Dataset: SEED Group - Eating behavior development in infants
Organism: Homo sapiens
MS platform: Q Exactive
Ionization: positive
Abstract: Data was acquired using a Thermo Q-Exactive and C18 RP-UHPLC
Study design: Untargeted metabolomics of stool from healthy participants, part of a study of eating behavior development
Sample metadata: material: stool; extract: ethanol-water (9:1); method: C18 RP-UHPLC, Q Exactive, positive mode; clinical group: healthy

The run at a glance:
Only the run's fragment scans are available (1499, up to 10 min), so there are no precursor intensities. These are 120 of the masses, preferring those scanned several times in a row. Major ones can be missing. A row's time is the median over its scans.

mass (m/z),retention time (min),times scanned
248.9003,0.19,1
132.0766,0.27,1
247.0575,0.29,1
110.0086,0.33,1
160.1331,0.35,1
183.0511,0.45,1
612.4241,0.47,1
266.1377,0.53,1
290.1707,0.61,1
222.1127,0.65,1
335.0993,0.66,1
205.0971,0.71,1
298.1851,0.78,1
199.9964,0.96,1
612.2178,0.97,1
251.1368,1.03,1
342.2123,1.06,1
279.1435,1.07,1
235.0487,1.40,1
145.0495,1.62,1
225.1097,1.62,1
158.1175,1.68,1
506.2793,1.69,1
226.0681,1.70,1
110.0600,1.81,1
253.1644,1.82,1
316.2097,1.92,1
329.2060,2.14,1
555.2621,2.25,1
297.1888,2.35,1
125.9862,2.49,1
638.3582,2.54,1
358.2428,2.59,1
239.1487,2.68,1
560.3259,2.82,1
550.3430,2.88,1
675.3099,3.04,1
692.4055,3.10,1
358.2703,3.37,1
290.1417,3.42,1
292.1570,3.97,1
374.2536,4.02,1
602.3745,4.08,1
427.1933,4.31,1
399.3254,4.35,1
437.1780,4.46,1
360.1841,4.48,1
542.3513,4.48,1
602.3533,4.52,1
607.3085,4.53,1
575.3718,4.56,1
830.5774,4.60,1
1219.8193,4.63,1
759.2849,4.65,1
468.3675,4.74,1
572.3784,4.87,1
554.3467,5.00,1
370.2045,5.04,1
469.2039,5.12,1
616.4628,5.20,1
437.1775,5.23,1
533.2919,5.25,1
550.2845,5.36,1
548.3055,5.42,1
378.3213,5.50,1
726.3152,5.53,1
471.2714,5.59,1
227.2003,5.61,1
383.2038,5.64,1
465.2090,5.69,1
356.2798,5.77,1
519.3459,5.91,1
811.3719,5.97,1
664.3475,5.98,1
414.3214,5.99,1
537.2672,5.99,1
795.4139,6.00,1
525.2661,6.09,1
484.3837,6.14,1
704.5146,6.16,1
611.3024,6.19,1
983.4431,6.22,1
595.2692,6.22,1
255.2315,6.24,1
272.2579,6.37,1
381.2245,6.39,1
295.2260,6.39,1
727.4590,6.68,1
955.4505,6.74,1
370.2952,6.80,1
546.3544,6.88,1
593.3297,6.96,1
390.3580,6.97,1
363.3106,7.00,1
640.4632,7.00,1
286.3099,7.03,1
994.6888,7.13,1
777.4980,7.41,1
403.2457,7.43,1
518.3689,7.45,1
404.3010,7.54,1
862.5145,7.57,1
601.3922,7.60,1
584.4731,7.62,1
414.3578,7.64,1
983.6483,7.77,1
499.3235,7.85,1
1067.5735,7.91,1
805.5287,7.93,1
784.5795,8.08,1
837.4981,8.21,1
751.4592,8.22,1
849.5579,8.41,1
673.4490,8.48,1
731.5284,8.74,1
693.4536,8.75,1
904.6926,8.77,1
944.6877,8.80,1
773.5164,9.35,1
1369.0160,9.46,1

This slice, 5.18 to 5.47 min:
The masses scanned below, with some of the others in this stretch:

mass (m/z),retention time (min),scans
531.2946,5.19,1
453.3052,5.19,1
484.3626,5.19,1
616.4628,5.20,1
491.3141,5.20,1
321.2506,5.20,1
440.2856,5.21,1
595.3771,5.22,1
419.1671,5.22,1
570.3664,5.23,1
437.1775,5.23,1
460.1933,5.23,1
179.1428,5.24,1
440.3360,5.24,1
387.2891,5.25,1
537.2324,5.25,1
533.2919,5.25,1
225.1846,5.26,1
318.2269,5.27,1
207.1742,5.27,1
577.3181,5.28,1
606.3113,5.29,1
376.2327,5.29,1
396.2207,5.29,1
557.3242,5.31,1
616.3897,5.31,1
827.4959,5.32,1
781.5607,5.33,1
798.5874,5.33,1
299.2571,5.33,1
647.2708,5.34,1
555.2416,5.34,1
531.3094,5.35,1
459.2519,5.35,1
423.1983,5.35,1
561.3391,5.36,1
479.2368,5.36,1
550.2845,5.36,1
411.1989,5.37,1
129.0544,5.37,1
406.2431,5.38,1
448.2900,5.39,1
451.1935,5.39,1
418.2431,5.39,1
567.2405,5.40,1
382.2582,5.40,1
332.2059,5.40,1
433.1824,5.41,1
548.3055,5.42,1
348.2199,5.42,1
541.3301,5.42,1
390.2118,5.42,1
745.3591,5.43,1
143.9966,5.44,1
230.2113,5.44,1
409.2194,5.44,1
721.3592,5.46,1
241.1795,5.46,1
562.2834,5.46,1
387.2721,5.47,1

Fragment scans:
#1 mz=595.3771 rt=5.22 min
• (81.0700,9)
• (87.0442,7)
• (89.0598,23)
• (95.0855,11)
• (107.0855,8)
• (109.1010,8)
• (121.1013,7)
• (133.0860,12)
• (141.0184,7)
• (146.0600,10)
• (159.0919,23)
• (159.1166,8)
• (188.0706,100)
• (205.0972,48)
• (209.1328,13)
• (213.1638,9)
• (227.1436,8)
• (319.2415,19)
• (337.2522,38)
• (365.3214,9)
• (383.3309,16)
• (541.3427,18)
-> Tentative composition C35H51N2O6+. This scan alone may not settle the call. Confidence 0.63.
Fragment ions: 541.3427 = C35H45N2O3+ (loss of 3 H2O) | 383.3309 = C27H43O+ | 365.3214 = C27H41+ | 337.2522 = C24H33O+ | 319.2415 = C24H31+ | 227.1436 = C16H19O+ | 213.1638 = C16H21+ | 209.1328 = C16H17+ | 205.0972 = C11H13N2O2+ | 188.0706 = C11H10NO2+ | 159.1166 = C12H15+ | 159.0919 = C10H11N2+ | 146.0600 = C9H8NO+ | 141.0184 = C6H5O4+ | 121.1013 = C9H13+ | 109.1010 = C8H13+ | 107.0855 = C8H11+ | 95.0855 = C7H11+ | 87.0442 = C4H7O2+ | 81.0700 = C6H9+

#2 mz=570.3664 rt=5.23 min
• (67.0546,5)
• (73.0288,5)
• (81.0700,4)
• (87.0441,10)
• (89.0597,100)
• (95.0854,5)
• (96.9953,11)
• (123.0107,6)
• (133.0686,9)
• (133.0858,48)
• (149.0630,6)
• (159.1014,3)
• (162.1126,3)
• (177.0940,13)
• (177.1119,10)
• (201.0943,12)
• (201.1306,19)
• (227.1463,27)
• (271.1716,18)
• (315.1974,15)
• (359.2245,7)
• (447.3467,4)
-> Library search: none. Formula: undetermined. Fragments with one fitting formula: 95.0854 C7H11+, 89.0597 C4H9O2+, 87.0441 C4H7O2+, 73.0288 C3H5O2+. Commonly read as 89.0597 (polyethylene glycol unit), though other structures fit.

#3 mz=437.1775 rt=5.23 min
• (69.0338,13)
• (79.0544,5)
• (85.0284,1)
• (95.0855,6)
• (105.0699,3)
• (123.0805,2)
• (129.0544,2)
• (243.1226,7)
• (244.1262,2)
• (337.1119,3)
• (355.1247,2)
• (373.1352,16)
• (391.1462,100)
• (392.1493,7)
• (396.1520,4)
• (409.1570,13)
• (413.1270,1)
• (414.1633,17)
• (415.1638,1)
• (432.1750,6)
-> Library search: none. Formula: undetermined. Fragments with one fitting formula: 95.0855 C7H11+, 69.0338 C4H5O+.

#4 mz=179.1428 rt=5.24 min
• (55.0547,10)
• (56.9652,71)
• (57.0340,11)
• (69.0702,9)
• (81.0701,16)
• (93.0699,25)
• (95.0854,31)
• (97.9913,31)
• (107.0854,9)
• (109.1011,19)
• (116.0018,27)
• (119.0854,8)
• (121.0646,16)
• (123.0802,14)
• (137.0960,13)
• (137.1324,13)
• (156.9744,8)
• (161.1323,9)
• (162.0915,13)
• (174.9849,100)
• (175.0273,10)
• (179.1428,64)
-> The ion is C12H19O+. Some main peaks are unassigned, so the spectrum may be mixed.

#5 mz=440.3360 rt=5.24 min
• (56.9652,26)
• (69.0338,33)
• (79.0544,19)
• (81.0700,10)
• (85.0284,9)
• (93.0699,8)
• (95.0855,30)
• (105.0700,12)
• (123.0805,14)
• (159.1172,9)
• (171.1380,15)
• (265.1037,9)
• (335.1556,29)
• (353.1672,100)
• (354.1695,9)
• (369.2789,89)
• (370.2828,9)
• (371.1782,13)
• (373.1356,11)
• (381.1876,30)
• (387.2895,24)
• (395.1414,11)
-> The ion is C25H46NO5+. Confidence 0.99.
Fragment ions: 387.2895 = C25H39O3+ (loss of 2 H2O + NH3) | 369.2789 = C25H37O2+ | 171.1380 = C10H19O2+ | 159.1172 = C12H15+ | 123.0805 = C8H11O+ | 105.0700 = C8H9+ | 95.0855 = C7H11+ | 93.0699 = C7H9+ | 85.0284 = C4H5O2+ | 81.0700 = C6H9+ | 79.0544 = C6H7+ | 69.0338 = C4H5O+

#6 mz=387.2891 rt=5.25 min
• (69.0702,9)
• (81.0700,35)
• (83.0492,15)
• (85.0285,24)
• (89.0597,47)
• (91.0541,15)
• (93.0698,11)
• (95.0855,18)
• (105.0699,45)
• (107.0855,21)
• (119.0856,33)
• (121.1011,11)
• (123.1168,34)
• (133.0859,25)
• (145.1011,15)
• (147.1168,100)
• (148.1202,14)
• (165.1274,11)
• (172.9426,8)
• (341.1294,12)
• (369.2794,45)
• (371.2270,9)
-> The ion is C25H39O3+. Confidence 0.99. Class: Prenol lipids.
Fragment ions: 369.2794 = C25H37O2+ (loss of H2O) | 165.1274 = C11H17O+ | 147.1168 = C11H15+ | 145.1011 = C11H13+ | 123.1168 = C9H15+ | 121.1011 = C9H13+ | 119.0856 = C9H11+ | 107.0855 = C8H11+ | 105.0699 = C8H9+ | 95.0855 = C7H11+ | 93.0698 = C7H9+ | 91.0541 = C7H7+ | 85.0285 = C4H5O2+ | 83.0492 = C5H7O+ | 81.0700 = C6H9+ | 69.0702 = C5H9+

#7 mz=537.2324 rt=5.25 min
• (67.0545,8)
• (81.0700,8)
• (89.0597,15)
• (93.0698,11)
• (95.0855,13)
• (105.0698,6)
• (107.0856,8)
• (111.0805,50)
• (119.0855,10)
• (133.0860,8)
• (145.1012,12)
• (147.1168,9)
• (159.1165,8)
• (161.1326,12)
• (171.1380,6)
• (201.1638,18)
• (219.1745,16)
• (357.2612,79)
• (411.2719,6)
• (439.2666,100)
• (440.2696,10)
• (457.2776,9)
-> Likely formula C22H42O11S ([M+Na]+, ion C22H42NaO11S+). Another ion of the same compound would help confirm this. Confidence 0.73.
Fragment ions: 457.2776 = C22H42NaO8+ (loss of SO3) | 439.2666 = C22H40NaO7+ (loss of H2O4S) | 411.2719 = C21H40NaO6+ (loss of CH2O5S) | 357.2612 = C18H38NaO5+ (loss of C4H4O6S) | 219.1745 = C15H23O+ | 201.1638 = C15H21+ | 171.1380 = C10H19O2+ | 161.1326 = C12H17+ | 159.1165 = C12H15+ | 147.1168 = C11H15+ | 145.1012 = C11H13+ | 119.0855 = C9H11+ | 111.0805 = C7H11O+ | 107.0856 = C8H11+ | 105.0698 = C8H9+ | 95.0855 = C7H11+ | 93.0698 = C7H9+ | 89.0597 = C4H9O2+ | 81.0700 = C6H9+ | 67.0545 = C5H7+

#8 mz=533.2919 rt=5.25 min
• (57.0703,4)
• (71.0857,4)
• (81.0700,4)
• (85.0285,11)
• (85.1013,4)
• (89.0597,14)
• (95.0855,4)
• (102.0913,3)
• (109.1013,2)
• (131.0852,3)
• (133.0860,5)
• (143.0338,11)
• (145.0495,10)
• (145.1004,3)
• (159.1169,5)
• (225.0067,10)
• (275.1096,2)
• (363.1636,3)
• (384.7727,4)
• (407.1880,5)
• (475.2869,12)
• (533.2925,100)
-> Likely formula C24H46O11 ([M+Na]+, ion C24H46NaO11+). Confidence 0.77.
Fragment ions: 533.2925 = precursor | 475.2869 = C22H44NaO9+ (loss of C2H2O2) | 407.1880 = C16H32NaO10+ (loss of C8H14O) | 275.1096 = C10H20NaO7+ | 159.1169 = C12H15+ | 145.1004 = C11H13+ | 145.0495 = C6H9O4+ | 143.0338 = C6H7O4+ | 131.0852 = C10H11+ | 109.1013 = C8H13+ | 95.0855 = C7H11+ | 89.0597 = C4H9O2+ | 85.1013 = C6H13+ | 85.0285 = C4H5O2+ | 81.0700 = C6H9+ | 71.0857 = C5H11+ | 57.0703 = C4H9+
Chance of each structure for C24H46O11 [M+Na]+: CCCCCCCC(=O)OCCOCCOCCOCCOCCOCCOCCOCC(=O)O, p=0.44 | CCCCC(CC)C(=O)OCCOCCOCCOCCOCCOCCOCCOCC(=O)O, p=0.11 | none of these, p=0.45

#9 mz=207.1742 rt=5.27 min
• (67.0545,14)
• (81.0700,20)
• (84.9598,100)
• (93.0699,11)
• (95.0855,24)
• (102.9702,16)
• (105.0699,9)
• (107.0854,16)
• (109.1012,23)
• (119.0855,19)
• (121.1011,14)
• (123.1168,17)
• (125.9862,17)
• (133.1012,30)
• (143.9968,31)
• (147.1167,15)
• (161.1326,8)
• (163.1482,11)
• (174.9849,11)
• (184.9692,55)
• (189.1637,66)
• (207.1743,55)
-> Likely formula C14H22O ([M+H]+, ion C14H23O+). Confidence 0.74.
Fragment ions: 207.1743 = precursor | 189.1637 = C14H21+ (loss of H2O) | 163.1482 = C12H19+ (loss of C2H4O) | 161.1326 = C12H17+ (loss of C2H6O) | 147.1167 = C11H15+ (loss of C3H8O) | 123.1168 = C9H15+ (loss of C5H8O) | 121.1011 = C9H13+ (loss of C5H10O) | 119.0855 = C9H11+ (loss of C5H12O) | 109.1012 = C8H13+ (loss of C6H10O) | 107.0854 = C8H11+ (loss of C6H12O) | 105.0699 = C8H9+ (loss of C6H14O) | 95.0855 = C7H11+ (loss of C7H12O) | 93.0699 = C7H9+ (loss of C7H14O) | 81.0700 = C6H9+ (loss of C8H14O) | 67.0545 = C5H7+ (loss of C9H16O)

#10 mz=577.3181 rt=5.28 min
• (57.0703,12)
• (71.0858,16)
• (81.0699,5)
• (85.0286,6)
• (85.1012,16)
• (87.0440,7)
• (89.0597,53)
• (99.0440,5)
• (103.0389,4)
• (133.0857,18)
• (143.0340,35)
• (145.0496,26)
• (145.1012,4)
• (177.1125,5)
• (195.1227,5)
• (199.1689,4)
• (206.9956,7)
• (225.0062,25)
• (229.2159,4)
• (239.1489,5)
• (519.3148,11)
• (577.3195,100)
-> Tentative composition C26H50NaO12+. Confidence 0.70.
Fragment ions: 577.3195 = precursor | 239.1489 = C10H23O6+ | 229.2159 = C14H29O2+ | 199.1689 = C12H23O2+ | 195.1227 = C8H19O5+ | 177.1125 = C8H17O4+ | 145.1012 = C11H13+ | 145.0496 = C6H9O4+ | 143.0340 = C6H7O4+ | 103.0389 = C4H7O3+ | 99.0440 = C5H7O2+ | 89.0597 = C4H9O2+ | 87.0440 = C4H7O2+ | 85.1012 = C6H13+ | 85.0286 = C4H5O2+ | 81.0699 = C6H9+ | 71.0858 = C5H11+ | 57.0703 = C4H9+
Chance of each structure for C26H50O12 [M+Na]+: CCCCCCCC(=O)OCCOCCOCCOCCOCCOCCOCCOCCOCC(=O)O, p=0.33 | CCCCC(CC)C(=O)OCCOCCOCCOCCOCCOCCOCCOCCOCC(=O)O, p=0.19 | none of these, p=0.48

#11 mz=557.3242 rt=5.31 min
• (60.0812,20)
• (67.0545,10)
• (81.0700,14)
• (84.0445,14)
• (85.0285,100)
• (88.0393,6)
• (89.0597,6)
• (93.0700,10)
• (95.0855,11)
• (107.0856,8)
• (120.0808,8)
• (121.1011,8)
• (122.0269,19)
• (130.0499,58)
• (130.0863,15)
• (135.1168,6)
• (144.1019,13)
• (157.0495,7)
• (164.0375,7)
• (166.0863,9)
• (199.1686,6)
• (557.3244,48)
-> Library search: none. Formula: undetermined. Fragments with one fitting formula: 144.1019 C7H14NO2+, 135.1168 C10H15+, 130.0863 C6H12NO2+, 130.0499 C5H8NO3+, 121.1011 C9H13+, 120.0808 C8H10N+, 107.0856 C8H11+, 95.0855 C7H11+, 93.0700 C7H9+, 89.0597 C4H9O2+, 88.0393 C3H6NO2+, 85.0285 C4H5O2+, 84.0445 C4H6NO+, 81.0700 C6H9+, 67.0545 C5H7+, 60.0812 C3H10N+. Commonly read as 85.0285 (the acylcarnitine marker), though other structures fit.

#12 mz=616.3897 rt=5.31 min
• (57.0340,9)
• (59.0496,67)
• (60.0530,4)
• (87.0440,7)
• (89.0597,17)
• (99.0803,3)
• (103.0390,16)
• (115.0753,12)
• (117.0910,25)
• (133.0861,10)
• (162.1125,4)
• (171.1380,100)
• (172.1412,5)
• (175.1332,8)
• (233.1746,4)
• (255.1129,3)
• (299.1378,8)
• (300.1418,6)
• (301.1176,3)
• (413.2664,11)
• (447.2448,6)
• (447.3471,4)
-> Likely CCCCCCCC(=O)OCCOCCOCCOCCOCCOCCOCCOCCOCCOCC(=O)O (C28H54O13, [M+NH4]+). Confidence 0.72. Class: Carboxylic acids and derivatives.
Fragment ions: 447.2448 = C18H39O12+ (loss of C10H19NO) | 175.1332 = C9H19O3+ | 171.1380 = C10H19O2+ | 162.1125 = C7H16NO3+ | 117.0910 = C6H13O2+ | 115.0753 = C6H11O2+ | 103.0390 = C4H7O3+ | 89.0597 = C4H9O2+ | 87.0440 = C4H7O2+ | 59.0496 = C3H7O+ | 57.0340 = C3H5O+
Chance of each structure for C28H54O13 [M+NH4]+: CCCCCCCC(=O)OCCOCCOCCOCCOCCOCCOCCOCCOCCOCC(=O)O, p=0.72 | CCCCC(CC)C(=O)OCCOCCOCCOCCOCCOCCOCCOCCOCCOCC(=O)O, p=0.04 | none of these, p=0.24

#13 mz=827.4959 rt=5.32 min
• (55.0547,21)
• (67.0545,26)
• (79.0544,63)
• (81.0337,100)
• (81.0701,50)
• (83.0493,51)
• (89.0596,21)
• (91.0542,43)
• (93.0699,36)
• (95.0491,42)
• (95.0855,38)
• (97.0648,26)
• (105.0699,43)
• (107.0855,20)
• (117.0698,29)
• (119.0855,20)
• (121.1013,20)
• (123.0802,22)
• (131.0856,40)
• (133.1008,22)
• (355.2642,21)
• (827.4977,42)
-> Tentatively CCCCCCCC(=O)OCCOCCOCCOCCOCCOCCOCCOCCOCCOCCOCCOCCOCCOCCOCCO (C38H76O17, [M+Na]+). Confidence 0.63. Class: Fatty Acyls. Another ion of the same compound would help confirm this.
Fragment ions: 827.4977 = precursor | 355.2642 = C24H35O2+ | 131.0856 = C10H11+ | 123.0802 = C8H11O+ | 121.1013 = C9H13+ | 119.0855 = C9H11+ | 117.0698 = C9H9+ | 107.0855 = C8H11+ | 105.0699 = C8H9+ | 97.0648 = C6H9O+ | 95.0855 = C7H11+ | 95.0491 = C6H7O+ | 93.0699 = C7H9+ | 91.0542 = C7H7+ | 89.0596 = C4H9O2+ | 83.0493 = C5H7O+ | 81.0701 = C6H9+ | 81.0337 = C5H5O+ | 79.0544 = C6H7+ | 67.0545 = C5H7+ | 55.0547 = C4H7+

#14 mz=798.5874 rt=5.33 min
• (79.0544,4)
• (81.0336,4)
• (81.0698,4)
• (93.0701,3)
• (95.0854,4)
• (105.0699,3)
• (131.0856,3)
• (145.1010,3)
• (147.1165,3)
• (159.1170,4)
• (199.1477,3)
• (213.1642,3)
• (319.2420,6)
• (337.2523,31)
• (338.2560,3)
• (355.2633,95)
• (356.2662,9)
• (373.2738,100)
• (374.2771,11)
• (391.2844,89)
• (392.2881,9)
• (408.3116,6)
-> The ion is C48H80NO8+. Another ion of the same compound would help confirm this. Confidence 0.96.
Fragment ions: 408.3116 = C24H42NO4+ | 391.2844 = C24H39O4+ | 373.2738 = C24H37O3+ | 355.2633 = C24H35O2+ | 337.2523 = C24H33O+ | 319.2420 = C24H31+ | 81.0336 = C5H5O+

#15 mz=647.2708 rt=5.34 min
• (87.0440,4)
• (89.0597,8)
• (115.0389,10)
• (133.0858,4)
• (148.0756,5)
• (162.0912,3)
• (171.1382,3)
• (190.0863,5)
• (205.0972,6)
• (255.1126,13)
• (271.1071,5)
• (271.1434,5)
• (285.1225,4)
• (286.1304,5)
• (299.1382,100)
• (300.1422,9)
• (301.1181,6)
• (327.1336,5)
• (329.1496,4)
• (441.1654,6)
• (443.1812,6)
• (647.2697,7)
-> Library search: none. Formula: undetermined. Fragments with one fitting formula: 115.0389 C5H7O3+, 89.0597 C4H9O2+.

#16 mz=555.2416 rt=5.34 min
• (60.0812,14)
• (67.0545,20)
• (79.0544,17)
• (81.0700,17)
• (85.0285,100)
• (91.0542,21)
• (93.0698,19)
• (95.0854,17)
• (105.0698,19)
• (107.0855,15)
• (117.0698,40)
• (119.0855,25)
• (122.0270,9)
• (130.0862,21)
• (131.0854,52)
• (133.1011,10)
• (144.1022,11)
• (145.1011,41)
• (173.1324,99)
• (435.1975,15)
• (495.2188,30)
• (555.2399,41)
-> Likely formula C25H40O12 ([M+Na]+, ion C25H40NaO12+). Another ion of the same compound would help confirm this. Confidence 0.73.
Fragment ions: 555.2399 = precursor | 495.2188 = C23H36NaO10+ (loss of C2H4O2) | 435.1975 = C21H32NaO8+ (loss of C4H8O4) | 173.1324 = C13H17+ | 145.1011 = C11H13+ | 131.0854 = C10H11+ | 119.0855 = C9H11+ | 117.0698 = C9H9+ | 107.0855 = C8H11+ | 105.0698 = C8H9+ | 95.0854 = C7H11+ | 93.0698 = C7H9+ | 91.0542 = C7H7+ | 85.0285 = C4H5O2+ | 81.0700 = C6H9+ | 79.0544 = C6H7+ | 67.0545 = C5H7+

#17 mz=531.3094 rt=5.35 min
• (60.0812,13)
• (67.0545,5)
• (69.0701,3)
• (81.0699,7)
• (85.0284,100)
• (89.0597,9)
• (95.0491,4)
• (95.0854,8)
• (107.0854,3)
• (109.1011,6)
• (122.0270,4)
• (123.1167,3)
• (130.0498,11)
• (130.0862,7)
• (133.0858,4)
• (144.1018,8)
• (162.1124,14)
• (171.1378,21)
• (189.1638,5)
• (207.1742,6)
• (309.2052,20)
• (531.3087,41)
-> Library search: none. Tentative formulas, best first: C26H47N2O7S+ 0.61. If C26H47N2O7S+: assigned ions: 309.2052 C18H29O4+, 207.1742 C14H23O+, 189.1638 C14H21+, 171.1378 C10H19O2+, 162.1124 C7H16NO3+, 144.1018 C7H14NO2+, 130.0862 C6H12NO2+, 130.0498 C5H8NO3+, 122.0270 C3H8NO2S+, 109.1011 C8H13+, 95.0854 C7H11+, 95.0491 C6H7O+, 85.0284 C4H5O2+, 81.0699 C6H9+, 67.0545 C5H7+, 60.0812 C3H10N+.

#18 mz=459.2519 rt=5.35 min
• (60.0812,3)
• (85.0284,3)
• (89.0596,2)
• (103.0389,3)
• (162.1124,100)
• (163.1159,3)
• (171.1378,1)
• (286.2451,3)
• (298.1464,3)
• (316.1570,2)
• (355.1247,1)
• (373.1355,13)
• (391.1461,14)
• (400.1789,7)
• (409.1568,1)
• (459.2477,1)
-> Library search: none. Tentative formulas, best first: C22H39N2O6S+ 0.37. Fragments with one fitting formula: 162.1124 C7H16NO3+.

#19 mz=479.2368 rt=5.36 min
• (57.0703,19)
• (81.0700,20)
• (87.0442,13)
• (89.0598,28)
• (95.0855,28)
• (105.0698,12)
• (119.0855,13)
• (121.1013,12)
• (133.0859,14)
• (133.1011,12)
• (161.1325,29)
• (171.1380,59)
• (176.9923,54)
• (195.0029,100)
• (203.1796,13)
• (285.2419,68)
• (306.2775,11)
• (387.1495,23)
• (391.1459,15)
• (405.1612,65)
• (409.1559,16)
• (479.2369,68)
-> Likely formula C20H41O9P ([M+Na]+, ion C20H41NaO9P+). Confidence 0.89. Class: Glycerophospholipids. This scan alone may not settle the call.
Fragment ions: 479.2369 = precursor | 285.2419 = C17H33O3+ (loss of C3H8NaO6P) | 203.1796 = C15H23+ | 195.0029 = C3H9NaO6P+ | 176.9923 = C3H7NaO5P+ | 171.1380 = C10H19O2+ | 161.1325 = C12H17+ | 121.1013 = C9H13+ | 119.0855 = C9H11+ | 105.0698 = C8H9+ | 95.0855 = C7H11+ | 89.0598 = C4H9O2+ | 87.0442 = C4H7O2+ | 81.0700 = C6H9+ | 57.0703 = C4H9+

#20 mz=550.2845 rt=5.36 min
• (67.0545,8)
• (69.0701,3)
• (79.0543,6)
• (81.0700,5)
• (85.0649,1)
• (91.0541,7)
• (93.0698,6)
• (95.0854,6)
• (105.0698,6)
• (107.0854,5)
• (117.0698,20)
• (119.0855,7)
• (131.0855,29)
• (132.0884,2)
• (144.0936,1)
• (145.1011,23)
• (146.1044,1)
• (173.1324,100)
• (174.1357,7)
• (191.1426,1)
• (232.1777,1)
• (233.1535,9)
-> Appears at about the same time as scan 16, and the two masses fit one molecule, C25H40O12, as [M+Na]+ there and [M+NH4]+ here. The ion is then C25H44NO12+.
Fragment ions: 233.1535 = C15H21O2+ | 173.1324 = C13H17+ | 145.1011 = C11H13+ | 131.0855 = C10H11+ | 119.0855 = C9H11+ | 117.0698 = C9H9+ | 107.0854 = C8H11+ | 105.0698 = C8H9+ | 95.0854 = C7H11+ | 93.0698 = C7H9+ | 91.0541 = C7H7+ | 81.0700 = C6H9+ | 79.0543 = C6H7+ | 67.0545 = C5H7+

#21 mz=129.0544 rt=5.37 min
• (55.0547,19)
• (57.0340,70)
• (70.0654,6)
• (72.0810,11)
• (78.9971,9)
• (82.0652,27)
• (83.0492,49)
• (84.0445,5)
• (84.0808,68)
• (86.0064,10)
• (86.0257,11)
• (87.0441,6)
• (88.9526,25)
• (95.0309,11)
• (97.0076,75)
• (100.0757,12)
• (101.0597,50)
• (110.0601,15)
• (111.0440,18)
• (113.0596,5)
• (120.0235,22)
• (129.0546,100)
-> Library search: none. Formula: undetermined. Neutral losses: H2O to 111.0440, CO to 101.0597, CH2O2 to 83.0492, C2H2O3 to 55.0547. Fragments with one fitting formula: 113.0596 C6H9O2+, 111.0440 C6H7O2+, 101.0597 C5H9O2+, 87.0441 C4H7O2+, 84.0445 C4H6NO+, 83.0492 C5H7O+, 57.0340 C3H5O+, 55.0547 C4H7+.

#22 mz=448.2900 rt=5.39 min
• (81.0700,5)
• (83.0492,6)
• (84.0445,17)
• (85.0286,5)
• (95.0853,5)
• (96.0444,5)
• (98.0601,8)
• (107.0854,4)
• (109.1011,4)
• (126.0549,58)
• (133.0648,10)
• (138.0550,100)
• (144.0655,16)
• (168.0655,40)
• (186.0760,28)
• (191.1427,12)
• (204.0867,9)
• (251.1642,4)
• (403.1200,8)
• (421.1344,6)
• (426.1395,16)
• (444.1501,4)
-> Likely formula C22H41NO8 ([M+H]+, ion C22H42NO8+). Confidence 0.95.
Fragment ions: 204.0867 = C8H14NO5+ | 191.1427 = C13H19O+ | 186.0760 = C8H12NO4+ | 168.0655 = C8H10NO3+ | 144.0655 = C6H10NO3+ | 138.0550 = C7H8NO2+ | 133.0648 = C9H9O+ | 126.0549 = C6H8NO2+ | 109.1011 = C8H13+ | 107.0854 = C8H11+ | 98.0601 = C5H8NO+ | 96.0444 = C5H6NO+ | 95.0853 = C7H11+ | 85.0286 = C4H5O2+ | 84.0445 = C4H6NO+ | 83.0492 = C5H7O+ | 81.0700 = C6H9+
Chance of each structure for C22H41NO8 [M+H]+: CC(=O)N(C(=O)CCCCCCCCCCCCCO)C1C(O)OC(CO)C(O)C1O (in silico), p=0.09 | CCCCCCCCCCCC(O)CC(=O)C1(O)OC(CO)C(O)C(O)C1NC(C)=O, p=0.05 | CCCCCCCCCCCC(O)CC(=O)OC1OC(CO)C(O)C(O)C1NC(C)=O, p=0.05 | none of these, p=0.81

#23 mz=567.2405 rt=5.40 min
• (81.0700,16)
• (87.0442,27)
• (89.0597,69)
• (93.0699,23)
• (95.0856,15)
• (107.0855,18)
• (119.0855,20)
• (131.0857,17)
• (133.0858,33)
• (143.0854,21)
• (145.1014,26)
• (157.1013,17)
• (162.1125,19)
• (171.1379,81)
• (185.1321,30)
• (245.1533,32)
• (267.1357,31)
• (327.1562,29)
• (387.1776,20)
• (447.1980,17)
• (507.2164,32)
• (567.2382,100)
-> Tentative composition C26H40NaO12+. Confidence 0.59.
Fragment ions: 567.2382 = precursor | 447.1980 = C22H32NaO8+ (loss of C4H8O4) | 387.1776 = C20H28NaO6+ (loss of C6H12O6) | 327.1562 = C18H24NaO4+ | 267.1357 = C16H20NaO2+ | 245.1533 = C16H21O2+ | 185.1321 = C14H17+ | 171.1379 = C10H19O2+ | 157.1013 = C12H13+ | 145.1014 = C11H13+ | 143.0854 = C11H11+ | 131.0857 = C10H11+ | 119.0855 = C9H11+ | 107.0855 = C8H11+ | 95.0856 = C7H11+ | 93.0699 = C7H9+ | 89.0597 = C4H9O2+ | 87.0442 = C4H7O2+ | 81.0700 = C6H9+

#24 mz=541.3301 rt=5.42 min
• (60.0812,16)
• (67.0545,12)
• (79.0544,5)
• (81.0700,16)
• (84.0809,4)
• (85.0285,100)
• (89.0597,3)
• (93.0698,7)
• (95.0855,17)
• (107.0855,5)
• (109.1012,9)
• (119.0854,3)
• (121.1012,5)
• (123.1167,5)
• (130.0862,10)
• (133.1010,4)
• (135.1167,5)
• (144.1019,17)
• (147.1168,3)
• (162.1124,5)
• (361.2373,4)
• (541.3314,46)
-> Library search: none. Tentative formulas, best first: C28H49N2O6S+ 0.49. Fragments with one fitting formula: 162.1124 C7H16NO3+, 144.1019 C7H14NO2+, 130.0862 C6H12NO2+, 121.1012 C9H13+, 109.1012 C8H13+, 107.0855 C8H11+, 95.0855 C7H11+, 93.0698 C7H9+, 85.0285 C4H5O2+, 81.0700 C6H9+, 67.0545 C5H7+, 60.0812 C3H10N+. Commonly read as 85.0285 (the acylcarnitine marker), though other structures fit.

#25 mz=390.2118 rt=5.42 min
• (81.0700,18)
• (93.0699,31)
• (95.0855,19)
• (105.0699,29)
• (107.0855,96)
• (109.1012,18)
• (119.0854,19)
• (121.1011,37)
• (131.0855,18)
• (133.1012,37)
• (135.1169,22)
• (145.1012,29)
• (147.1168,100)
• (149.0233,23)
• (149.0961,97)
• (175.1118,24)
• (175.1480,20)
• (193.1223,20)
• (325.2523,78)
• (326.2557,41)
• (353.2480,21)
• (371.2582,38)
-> Likely formula C18H28O8 ([M+NH4]+, ion C18H32NO8+). This scan alone may not settle the call. Confidence 0.92.
Fragment ions: 193.1223 = C12H17O2+ (loss of C6H15NO6) | 175.1480 = C13H19+ | 175.1118 = C12H15O+ | 149.0961 = C10H13O+ | 149.0233 = C8H5O3+ | 147.1168 = C11H15+ | 145.1012 = C11H13+ | 135.1169 = C10H15+ | 131.0855 = C10H11+ | 121.1011 = C9H13+ | 119.0854 = C9H11+ | 109.1012 = C8H13+ | 107.0855 = C8H11+ | 105.0699 = C8H9+ | 95.0855 = C7H11+ | 93.0699 = C7H9+ | 81.0700 = C6H9+

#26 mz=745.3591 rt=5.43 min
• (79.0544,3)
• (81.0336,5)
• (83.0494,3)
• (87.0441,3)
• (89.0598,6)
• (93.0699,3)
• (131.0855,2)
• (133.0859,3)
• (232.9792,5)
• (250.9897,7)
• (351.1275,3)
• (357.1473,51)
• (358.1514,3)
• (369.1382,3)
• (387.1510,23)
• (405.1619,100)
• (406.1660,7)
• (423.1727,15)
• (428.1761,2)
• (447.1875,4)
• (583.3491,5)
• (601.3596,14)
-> Tentative composition C36H57O16+. This scan alone may not settle the call. Confidence 0.85.
Fragment ions: 601.3596 = C31H53O11+ (loss of C5H4O5) | 583.3491 = C31H51O10+ (loss of C5H6O6) | 447.1875 = C20H31O11+ | 423.1727 = C14H31O14+ | 387.1510 = C14H27O12+ | 357.1473 = C24H21O3+ | 89.0598 = C4H9O2+ | 81.0336 = C5H5O+

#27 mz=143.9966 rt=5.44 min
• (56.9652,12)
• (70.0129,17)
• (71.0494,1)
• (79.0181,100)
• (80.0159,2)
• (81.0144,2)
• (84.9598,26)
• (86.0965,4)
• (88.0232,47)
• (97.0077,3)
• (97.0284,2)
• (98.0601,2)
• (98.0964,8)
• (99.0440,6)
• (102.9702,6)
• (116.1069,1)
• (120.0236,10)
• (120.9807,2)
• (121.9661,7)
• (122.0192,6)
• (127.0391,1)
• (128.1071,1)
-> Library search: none. Formula: undetermined. Fragments with one fitting formula: 79.0181 C5H3O+.

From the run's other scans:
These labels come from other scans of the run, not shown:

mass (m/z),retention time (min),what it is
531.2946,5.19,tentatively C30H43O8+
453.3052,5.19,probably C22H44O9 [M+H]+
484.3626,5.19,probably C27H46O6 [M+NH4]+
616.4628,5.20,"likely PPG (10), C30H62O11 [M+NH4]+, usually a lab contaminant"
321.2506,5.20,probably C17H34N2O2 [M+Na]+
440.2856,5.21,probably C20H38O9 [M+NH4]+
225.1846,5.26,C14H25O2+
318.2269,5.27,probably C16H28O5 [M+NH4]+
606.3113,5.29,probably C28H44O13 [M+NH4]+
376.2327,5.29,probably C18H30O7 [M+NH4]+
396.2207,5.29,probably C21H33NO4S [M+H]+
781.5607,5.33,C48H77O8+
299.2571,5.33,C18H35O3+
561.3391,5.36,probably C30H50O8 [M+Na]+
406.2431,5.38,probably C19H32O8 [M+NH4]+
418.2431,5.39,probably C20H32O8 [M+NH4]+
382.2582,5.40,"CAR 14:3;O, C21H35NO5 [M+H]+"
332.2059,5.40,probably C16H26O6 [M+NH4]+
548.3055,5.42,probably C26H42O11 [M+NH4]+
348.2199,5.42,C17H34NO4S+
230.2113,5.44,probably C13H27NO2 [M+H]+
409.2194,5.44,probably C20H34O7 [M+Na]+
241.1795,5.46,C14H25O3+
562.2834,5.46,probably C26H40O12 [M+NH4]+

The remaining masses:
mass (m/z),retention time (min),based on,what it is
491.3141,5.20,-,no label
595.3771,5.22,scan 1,tentatively C35H51N2O6+
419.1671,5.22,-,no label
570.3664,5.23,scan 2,no label
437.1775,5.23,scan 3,no label
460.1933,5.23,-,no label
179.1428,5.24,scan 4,probably C12H19O+ (the spectrum may be mixed)
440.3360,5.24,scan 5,C25H46NO5+
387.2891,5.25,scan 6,C25H39O3+
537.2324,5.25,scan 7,probably C22H42O11S [M+Na]+
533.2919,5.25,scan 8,probably C24H46O11 [M+Na]+
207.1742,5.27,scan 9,probably C14H22O [M+H]+
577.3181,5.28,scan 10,tentatively C26H50NaO12+
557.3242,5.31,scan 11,no label
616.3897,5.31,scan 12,"likely CCCCCCCC(=O)OCCOCCOCCOCCOCCOCCOCCOCCOCCOCC(=O)O, C28H54O13 [M+NH4]+, usually a lab contaminant"
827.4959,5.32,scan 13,"tentatively CCCCCCCC(=O)OCCOCCOCCOCCOCCOCCOCCOCCOCCOCCOCCOCCOCCOCCOCCO, C38H76O17 [M+Na]+, usually a lab contaminant"
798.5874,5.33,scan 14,probably C48H80NO8+
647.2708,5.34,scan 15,no label
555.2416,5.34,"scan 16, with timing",probably [M+Na]+ of the molecule that gives 550.2845 (C25H40O12)
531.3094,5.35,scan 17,no label
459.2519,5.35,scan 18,no label
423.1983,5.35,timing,probably [M+Na]+ of the molecule that gives 418.2431 (C20H32O8)
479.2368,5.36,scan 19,probably C20H41O9P [M+Na]+
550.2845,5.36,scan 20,probably C25H40O12 [M+NH4]+
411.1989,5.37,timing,probably [M+Na]+ of the molecule that gives 406.2431 (C19H32O8)
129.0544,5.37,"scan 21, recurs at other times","no label (perhaps background, or a peak's tail)"
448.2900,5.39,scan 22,probably C22H41NO8 [M+H]+
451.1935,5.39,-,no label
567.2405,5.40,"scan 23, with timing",probably [M+Na]+ of the molecule that gives 562.2834 (C26H40O12)
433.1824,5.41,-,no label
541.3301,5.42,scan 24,no label
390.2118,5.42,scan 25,probably C18H28O8 [M+NH4]+
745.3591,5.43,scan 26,tentatively C36H57O16+
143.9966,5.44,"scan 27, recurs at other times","no label (perhaps background, or a peak's tail)"
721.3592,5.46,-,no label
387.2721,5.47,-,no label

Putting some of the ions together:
- At 5.36 min, 2 masses probably come from one molecule, C25H40O12: 550.2845 [M+NH4]+ and 555.2416 [M+Na]+.
- At 5.38 min, 2 masses probably come from one molecule, C19H32O8: 406.2431 [M+NH4]+ and 411.1989 [M+Na]+.
- At 5.39 min, 2 masses probably come from one molecule, C20H32O8: 418.2431 [M+NH4]+ and 423.1983 [M+Na]+.
- At 5.46 min, 2 masses probably come from one molecule, C26H40O12: 562.2834 [M+NH4]+ and 567.2405 [M+Na]+.